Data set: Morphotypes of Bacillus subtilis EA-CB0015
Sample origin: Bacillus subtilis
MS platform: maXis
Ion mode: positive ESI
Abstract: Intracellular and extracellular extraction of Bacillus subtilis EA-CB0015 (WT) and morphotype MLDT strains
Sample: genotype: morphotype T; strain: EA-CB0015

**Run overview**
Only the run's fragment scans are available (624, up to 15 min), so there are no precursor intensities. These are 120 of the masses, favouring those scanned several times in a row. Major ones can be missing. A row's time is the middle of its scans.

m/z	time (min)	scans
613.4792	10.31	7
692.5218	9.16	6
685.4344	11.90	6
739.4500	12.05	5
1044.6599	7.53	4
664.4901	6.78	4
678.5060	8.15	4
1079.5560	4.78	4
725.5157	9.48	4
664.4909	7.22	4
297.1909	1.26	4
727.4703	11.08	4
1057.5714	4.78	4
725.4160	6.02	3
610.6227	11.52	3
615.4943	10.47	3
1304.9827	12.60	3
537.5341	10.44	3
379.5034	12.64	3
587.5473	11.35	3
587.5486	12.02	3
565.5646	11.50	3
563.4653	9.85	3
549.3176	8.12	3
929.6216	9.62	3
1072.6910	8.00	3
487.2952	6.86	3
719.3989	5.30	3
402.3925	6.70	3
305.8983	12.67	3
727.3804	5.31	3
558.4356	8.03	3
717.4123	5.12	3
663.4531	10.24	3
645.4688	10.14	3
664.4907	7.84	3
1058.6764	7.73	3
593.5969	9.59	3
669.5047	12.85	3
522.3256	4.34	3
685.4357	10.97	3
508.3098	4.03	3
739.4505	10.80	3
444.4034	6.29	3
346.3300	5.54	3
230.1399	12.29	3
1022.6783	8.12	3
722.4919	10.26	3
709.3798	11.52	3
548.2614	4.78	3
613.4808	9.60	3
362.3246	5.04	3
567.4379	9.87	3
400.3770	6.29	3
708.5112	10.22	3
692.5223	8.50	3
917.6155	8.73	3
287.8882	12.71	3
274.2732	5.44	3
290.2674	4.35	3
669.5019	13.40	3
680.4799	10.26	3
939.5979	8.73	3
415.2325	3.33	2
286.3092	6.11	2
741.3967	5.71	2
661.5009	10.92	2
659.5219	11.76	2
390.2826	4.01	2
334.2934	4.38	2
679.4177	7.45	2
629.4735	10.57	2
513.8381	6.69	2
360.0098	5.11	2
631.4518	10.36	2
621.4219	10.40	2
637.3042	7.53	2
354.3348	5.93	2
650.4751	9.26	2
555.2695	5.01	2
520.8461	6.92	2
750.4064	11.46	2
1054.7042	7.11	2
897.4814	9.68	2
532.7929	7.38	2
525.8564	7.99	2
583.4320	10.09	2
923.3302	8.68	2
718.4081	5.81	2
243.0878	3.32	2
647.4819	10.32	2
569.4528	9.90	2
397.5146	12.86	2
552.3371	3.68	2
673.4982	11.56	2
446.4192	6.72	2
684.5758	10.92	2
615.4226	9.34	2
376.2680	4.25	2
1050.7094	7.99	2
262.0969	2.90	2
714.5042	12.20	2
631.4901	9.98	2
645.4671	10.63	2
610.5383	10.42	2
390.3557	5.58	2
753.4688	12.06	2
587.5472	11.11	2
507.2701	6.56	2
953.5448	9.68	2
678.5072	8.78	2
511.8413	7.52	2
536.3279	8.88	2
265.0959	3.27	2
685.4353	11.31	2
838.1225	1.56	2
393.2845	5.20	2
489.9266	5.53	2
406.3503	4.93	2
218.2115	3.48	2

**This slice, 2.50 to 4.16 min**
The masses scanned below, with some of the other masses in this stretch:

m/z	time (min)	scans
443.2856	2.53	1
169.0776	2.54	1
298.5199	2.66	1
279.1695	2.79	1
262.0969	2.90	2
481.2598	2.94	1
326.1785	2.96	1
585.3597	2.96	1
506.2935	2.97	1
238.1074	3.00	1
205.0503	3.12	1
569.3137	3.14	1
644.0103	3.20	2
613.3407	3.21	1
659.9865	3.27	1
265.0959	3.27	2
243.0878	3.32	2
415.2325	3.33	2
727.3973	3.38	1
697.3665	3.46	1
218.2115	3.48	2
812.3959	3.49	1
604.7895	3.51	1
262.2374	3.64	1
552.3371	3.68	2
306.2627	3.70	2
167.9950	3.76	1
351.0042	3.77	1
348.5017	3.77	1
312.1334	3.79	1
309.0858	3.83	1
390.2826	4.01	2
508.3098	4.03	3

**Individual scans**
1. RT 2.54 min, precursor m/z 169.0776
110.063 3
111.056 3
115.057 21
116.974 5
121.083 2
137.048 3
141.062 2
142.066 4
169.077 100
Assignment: Small ions: 142.066 C10H8N+. Formula: undetermined. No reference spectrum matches.

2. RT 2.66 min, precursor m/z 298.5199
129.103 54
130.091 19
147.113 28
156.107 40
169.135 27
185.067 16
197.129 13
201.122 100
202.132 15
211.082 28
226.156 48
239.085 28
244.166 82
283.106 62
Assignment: Formula: undetermined. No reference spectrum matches.

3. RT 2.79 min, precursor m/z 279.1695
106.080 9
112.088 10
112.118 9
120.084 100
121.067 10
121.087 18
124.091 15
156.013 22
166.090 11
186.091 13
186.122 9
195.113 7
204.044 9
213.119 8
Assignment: Ion formula probably C15H23N2O3+. Much of the strong signal is not assigned to this ion.

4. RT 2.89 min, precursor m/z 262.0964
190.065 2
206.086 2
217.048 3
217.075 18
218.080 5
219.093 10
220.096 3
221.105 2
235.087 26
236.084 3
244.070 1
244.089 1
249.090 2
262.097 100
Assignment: Tentatively 10H-indolo[3,2-b]quinoline-11-carboxamide, NC(=O)c1c2ccccc2nc2c1[nH]c1ccccc12 (C16H11N3O, [M+H]+). Confidence 0.50.
Possible structures for C16H11N3O [M+H]+ (probability):
- 10H-indolo[3,2-b]quinoline-11-carboxamide, NC(=O)c1c2ccccc2nc2c1[nH]c1ccccc12, p=50%
- other, p=50%
Peaks:
- 262.097 C16H12N3O+ precursor
- 244.089 C16H10N3+
- 236.084 C14H10N3O+
- 235.087 C15H11N2O+
- 219.093 C15H11N2+
- 217.075 C15H9N2+
- 190.065 C14H8N+

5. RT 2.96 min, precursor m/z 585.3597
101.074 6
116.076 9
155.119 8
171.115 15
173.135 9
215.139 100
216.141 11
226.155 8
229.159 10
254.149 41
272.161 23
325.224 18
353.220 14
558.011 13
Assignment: Likely formula C27H48N6O8 ([M+H]+, ion C27H49N6O8+). Confidence 0.93. Class: Polypeptides.
Peaks:
- 272.161 C12H22N3O4+
- 229.159 C16H21O+
- 226.155 C11H20N3O2+
- 215.139 C10H19N2O3+
- 155.119 C8H15N2O+

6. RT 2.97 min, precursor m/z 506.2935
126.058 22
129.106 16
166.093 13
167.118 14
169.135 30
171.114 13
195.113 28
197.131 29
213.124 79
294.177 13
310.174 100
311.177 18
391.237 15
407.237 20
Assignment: Likely formula C25H39N5O6 ([M+H]+, ion C25H40N5O6+). Confidence 0.90. Class: Polypeptides. A better scan would help confirm this.
Possible structures for C25H39N5O6 [M+H]+ (probability):
- CC(C)C(N)C(=O)N1CCCC1C(=O)N1CCCC1C(=O)N1CCCC1C(=O)N1CCCC1C(=O)O (in silico), p=17%
- other, p=83%
Peaks:
- 310.174 C10H24N5O6+
- 294.177 C10H24N5O5+
- 213.124 C10H17N2O3+
- 195.113 C10H15N2O2+
- 171.114 C8H15N2O2+
- 169.135 C9H17N2O+
- 167.118 C9H15N2O+

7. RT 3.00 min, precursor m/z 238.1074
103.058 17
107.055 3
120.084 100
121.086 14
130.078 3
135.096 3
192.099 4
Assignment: Ion formula C12H16NO4+; adduct and structure open. A better scan would help confirm this. Much of the strong signal is not assigned to this ion.

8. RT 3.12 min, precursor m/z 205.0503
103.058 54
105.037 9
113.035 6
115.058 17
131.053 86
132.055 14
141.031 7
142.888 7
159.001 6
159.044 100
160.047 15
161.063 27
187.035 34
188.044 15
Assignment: Ion formula C11H9O4+; adduct and structure open. A better scan would help confirm this. Much of the strong signal is not assigned to this ion.

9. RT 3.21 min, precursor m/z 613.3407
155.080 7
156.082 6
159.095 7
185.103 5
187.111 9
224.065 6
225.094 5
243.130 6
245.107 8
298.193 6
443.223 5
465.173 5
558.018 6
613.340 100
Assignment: Ion formula C26H54NaO14+; adduct and structure open. Another ion of the same compound would help confirm this.

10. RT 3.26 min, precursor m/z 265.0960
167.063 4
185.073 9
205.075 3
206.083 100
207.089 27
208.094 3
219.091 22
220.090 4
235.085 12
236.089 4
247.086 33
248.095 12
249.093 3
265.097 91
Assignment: Likely Perlolyrine, OCc1ccc(-c2nccc3c2[nH]c2ccccc23)o1 (C16H12N2O2, [M+H]+). Confidence 0.73.
Possible structures for C16H12N2O2 [M+H]+ (probability):
- Perlolyrine, OCc1ccc(-c2nccc3c2[nH]c2ccccc23)o1, p=73%
- other, p=27%
Peaks:
- 265.097 C16H13N2O2+ precursor
- 247.086 C16H11N2O+
- 235.085 C15H11N2O+
- 219.091 C15H11N2+

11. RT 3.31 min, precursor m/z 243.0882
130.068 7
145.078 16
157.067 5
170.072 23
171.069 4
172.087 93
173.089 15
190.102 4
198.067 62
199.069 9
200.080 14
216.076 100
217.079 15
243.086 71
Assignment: lumichrome, C12H10N4O2, [M+H]+, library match (level 2). SMILES Cc1cc2nc3[nH]c(=O)[nH]c(=O)c3nc2cc1C. Compound class: Pteridines and derivatives.
Peaks:
- 243.086 C12H11N4O2+ precursor
- 216.076 C11H10N3O2+
- 198.067 C11H8N3O+
- 172.087 C10H10N3+
- 170.072 C10H8N3+

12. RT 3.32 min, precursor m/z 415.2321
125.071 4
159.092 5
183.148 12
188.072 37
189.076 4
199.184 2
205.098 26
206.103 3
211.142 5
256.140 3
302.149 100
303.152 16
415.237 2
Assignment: [M+H]+ of C22H30N4O4; a weak lead is CCC(C)C(N)C(=O)N1CCCC1C(=O)NC(Cc1c[nH]c2ccccc12)C(=O)O or something close to it. Confidence 0.52. Class: Carboxylic acids and derivatives.
Possible structures for C22H30N4O4 [M+H]+ (probability):
- CCC(C)C(N)C(=O)N1CCCC1C(=O)NC(Cc1c[nH]c2ccccc12)C(=O)O, p=24%
- CC(C)CC(N)C(=O)N1CCCC1C(=O)NC(Cc1c[nH]c2ccccc12)C(=O)O, p=16%
- other, p=60%
Peaks:
- 415.237 C22H31N4O4+ precursor
- 302.149 C16H20N3O3+
- 211.142 C6H19N4O4+
- 205.098 C11H13N2O2+
- 188.072 C11H10NO2+
- 183.148 C10H19N2O+
- 159.092 C10H11N2+

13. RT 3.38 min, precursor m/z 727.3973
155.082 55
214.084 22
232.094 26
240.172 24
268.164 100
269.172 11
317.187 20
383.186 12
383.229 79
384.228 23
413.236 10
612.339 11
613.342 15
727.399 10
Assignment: Formula: undetermined. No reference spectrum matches.

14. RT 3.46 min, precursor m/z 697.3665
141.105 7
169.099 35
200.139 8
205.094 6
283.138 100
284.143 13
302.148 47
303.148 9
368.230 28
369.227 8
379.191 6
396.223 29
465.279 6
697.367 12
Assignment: Likely formula C34H48N8O8 ([M+H]+, ion C34H49N8O8+). Confidence 0.96. Class: Polypeptides.
Possible structures for C34H48N8O8 [M+H]+ (probability):
- CCC(C)C(NC(=O)C(CC(N)=O)NC(=O)C(C)NC(=O)C1CCCN1)C(=O)N1CCCC1C(=O)NC(Cc1c[nH]c2ccccc12)C(=O)O (in silico), p=17%
- other, p=83%

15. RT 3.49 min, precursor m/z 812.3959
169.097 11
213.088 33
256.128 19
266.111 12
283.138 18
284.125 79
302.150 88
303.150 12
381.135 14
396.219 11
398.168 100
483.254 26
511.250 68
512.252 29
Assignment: Likely formula C38H53N9O11 ([M+H]+, ion C38H54N9O11+). Confidence 0.74.
Peaks:
- 169.097 C8H13N2O2+

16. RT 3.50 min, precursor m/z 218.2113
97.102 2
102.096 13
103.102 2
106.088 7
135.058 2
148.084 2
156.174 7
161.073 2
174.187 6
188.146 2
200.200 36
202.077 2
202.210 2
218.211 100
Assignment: Ion formula C12H28NO2+; adduct and structure open. A better scan would help confirm this.

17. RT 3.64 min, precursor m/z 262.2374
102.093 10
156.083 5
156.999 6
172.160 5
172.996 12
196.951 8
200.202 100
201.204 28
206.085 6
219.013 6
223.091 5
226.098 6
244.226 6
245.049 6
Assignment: Small ions: 102.093 C5H12NO+. Ranked ion formulas (unconfirmed): C14H32NO3+ 0.35. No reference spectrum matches.

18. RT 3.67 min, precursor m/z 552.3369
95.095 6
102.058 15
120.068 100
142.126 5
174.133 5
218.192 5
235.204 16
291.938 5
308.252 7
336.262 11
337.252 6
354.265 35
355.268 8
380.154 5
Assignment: Ion formula probably C26H50NO11+. A better scan would help confirm this. Much of the strong signal is not assigned to this ion.

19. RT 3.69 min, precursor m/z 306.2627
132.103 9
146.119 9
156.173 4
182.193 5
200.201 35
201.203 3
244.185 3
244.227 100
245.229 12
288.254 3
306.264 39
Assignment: Tentatively 2-[2-[2-(2-hydroxyethoxy)ethyl-octylamino]ethoxy]ethanol, CCCCCCCCN(CCOCCO)CCOCCO (C16H35NO4, [M+H]+). Confidence 0.68.
Possible structures for C16H35NO4 [M+H]+ (probability):
- 2-[2-[2-(2-hydroxyethoxy)ethyl-octylamino]ethoxy]ethanol, CCCCCCCCN(CCOCCO)CCOCCO, p=68%
- other, p=32%
Peaks:
- 306.264 C16H36NO4+ precursor
- 244.227 C14H30NO2+
- 200.201 C12H26NO+
- 146.119 C7H16NO2+
- 132.103 C6H14NO2+

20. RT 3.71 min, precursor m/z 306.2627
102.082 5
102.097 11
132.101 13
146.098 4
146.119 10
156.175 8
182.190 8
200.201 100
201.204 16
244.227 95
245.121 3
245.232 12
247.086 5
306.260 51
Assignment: Ranked ion formulas (unconfirmed): C16H36NO4+ 0.56. Under C16H36NO4+: peaks explained: 244.227 C14H30NO2+, 200.201 C12H26NO+, 156.175 C10H22N+. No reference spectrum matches.

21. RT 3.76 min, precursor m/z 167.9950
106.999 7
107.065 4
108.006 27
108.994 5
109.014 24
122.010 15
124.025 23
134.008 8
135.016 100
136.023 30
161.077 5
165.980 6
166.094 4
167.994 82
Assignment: Ranked ion formulas (unconfirmed): C3H6NO5S+ 0.67. Under C3H6NO5S+: assigned ions: 136.023 C3H6NO5+, 134.008 C3H4NO5+, 124.025 C2H6NO5+, 122.010 C2H4NO5+, 109.014 C2H5O5+, 108.994 C2H5O3S+, 106.999 C2H3O5+. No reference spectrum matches.

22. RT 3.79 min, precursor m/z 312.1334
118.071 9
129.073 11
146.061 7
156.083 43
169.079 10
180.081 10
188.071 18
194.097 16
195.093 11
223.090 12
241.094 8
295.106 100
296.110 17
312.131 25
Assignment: Ion formula C17H18N3O3+; adduct and structure open. Confidence 0.99.
Peaks:
- 295.106 C17H15N2O3+
- 195.093 C13H11N2+
- 194.097 C14H12N+
- 188.071 C11H10NO2+
- 180.081 C13H10N+
- 146.061 C9H8NO+

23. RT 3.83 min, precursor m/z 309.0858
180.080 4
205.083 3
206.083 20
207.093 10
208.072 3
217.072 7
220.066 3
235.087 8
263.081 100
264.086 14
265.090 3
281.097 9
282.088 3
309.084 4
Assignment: Likely Flazin, O=C(O)c1cc2c([nH]c3ccccc32)c(-c2ccc(CO)o2)n1 (C17H12N2O4, [M+H]+). Confidence 0.79. Class: Harmala alkaloids.
Possible structures for C17H12N2O4 [M+H]+ (probability):
- Flazin, O=C(O)c1cc2c([nH]c3ccccc32)c(-c2ccc(CO)o2)n1, p=79%
- other, p=21%
Peaks:
- 263.081 C16H11N2O2+
- 235.087 C15H11N2O+
- 207.093 C14H11N2+
- 180.080 C13H10N+

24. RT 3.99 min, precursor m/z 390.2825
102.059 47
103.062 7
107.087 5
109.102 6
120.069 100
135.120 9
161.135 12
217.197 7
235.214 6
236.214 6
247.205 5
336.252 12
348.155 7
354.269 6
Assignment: Ion formula probably C20H40NO6+. A better scan would help confirm this. Much of the strong signal is not assigned to this ion.

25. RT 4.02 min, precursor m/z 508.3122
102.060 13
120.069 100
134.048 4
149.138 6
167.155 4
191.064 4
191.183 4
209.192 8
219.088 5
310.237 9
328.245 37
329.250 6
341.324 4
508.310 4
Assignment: Ion formula probably C24H46NO10+. A better scan would help confirm this. Much of the strong signal is not assigned to this ion.

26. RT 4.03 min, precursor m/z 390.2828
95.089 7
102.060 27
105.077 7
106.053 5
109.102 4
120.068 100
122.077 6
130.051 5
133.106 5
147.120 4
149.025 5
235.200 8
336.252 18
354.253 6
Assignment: Ion formula probably C20H40NO6+. A better scan would help confirm this. Much of the strong signal is not assigned to this ion.

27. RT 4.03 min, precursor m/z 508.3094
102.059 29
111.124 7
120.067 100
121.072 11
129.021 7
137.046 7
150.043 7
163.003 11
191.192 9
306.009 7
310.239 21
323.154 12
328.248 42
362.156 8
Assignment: Ion formula probably C24H46NO10+. Much of the strong signal is not assigned to this ion.

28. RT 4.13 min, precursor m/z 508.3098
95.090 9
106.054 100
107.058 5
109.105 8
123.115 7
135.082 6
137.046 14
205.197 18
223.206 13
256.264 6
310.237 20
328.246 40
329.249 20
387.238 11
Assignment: Ion formula probably C24H46NO10+. A better scan would help confirm this.

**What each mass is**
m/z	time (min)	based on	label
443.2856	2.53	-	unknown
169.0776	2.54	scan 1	unknown
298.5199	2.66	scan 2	unknown
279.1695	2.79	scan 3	tentatively C15H23N2O3+ (the spectrum may be mixed)
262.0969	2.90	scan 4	tentatively 10H-indolo[3,2-b]quinoline-11-carboxamide, C16H11N3O [M+H]+
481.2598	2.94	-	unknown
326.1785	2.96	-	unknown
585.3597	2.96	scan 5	probably C27H48N6O8 [M+H]+
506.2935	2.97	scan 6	probably C25H39N5O6 [M+H]+
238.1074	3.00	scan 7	probably C12H16NO4+ (the spectrum may be mixed)
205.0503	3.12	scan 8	probably C11H9O4+ (the spectrum may be mixed)
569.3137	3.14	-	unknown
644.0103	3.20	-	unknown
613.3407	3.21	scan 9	probably C26H54NaO14+
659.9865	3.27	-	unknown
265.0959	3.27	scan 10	likely Perlolyrine, C16H12N2O2 [M+H]+
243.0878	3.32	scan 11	putatively lumichrome, C12H10N4O2 [M+H]+
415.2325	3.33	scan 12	tentatively CCC(C)C(N)C(=O)N1CCCC1C(=O)NC(Cc1c[nH]c2ccccc12)C(=O)O or an isomer, C22H30N4O4 [M+H]+
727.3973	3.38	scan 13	unknown
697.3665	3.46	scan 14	probably C34H48N8O8 [M+H]+
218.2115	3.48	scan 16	probably C12H28NO2+
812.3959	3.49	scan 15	probably C38H53N9O11 [M+H]+
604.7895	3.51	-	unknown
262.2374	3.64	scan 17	unknown
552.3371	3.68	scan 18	tentatively C26H50NO11+ (the spectrum may be mixed)
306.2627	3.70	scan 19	tentatively 2-[2-[2-(2-hydroxyethoxy)ethyl-octylamino]ethoxy]ethanol, C16H35NO4 [M+H]+, usually a lab contaminant
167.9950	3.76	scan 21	unknown
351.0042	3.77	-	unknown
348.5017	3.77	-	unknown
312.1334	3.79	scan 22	C17H18N3O3+
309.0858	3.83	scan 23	likely Flazin, C17H12N2O4 [M+H]+
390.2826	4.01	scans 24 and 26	tentatively C20H40NO6+ (the spectrum may be mixed)
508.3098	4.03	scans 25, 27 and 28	tentatively C24H46NO10+ (the spectrum may be mixed)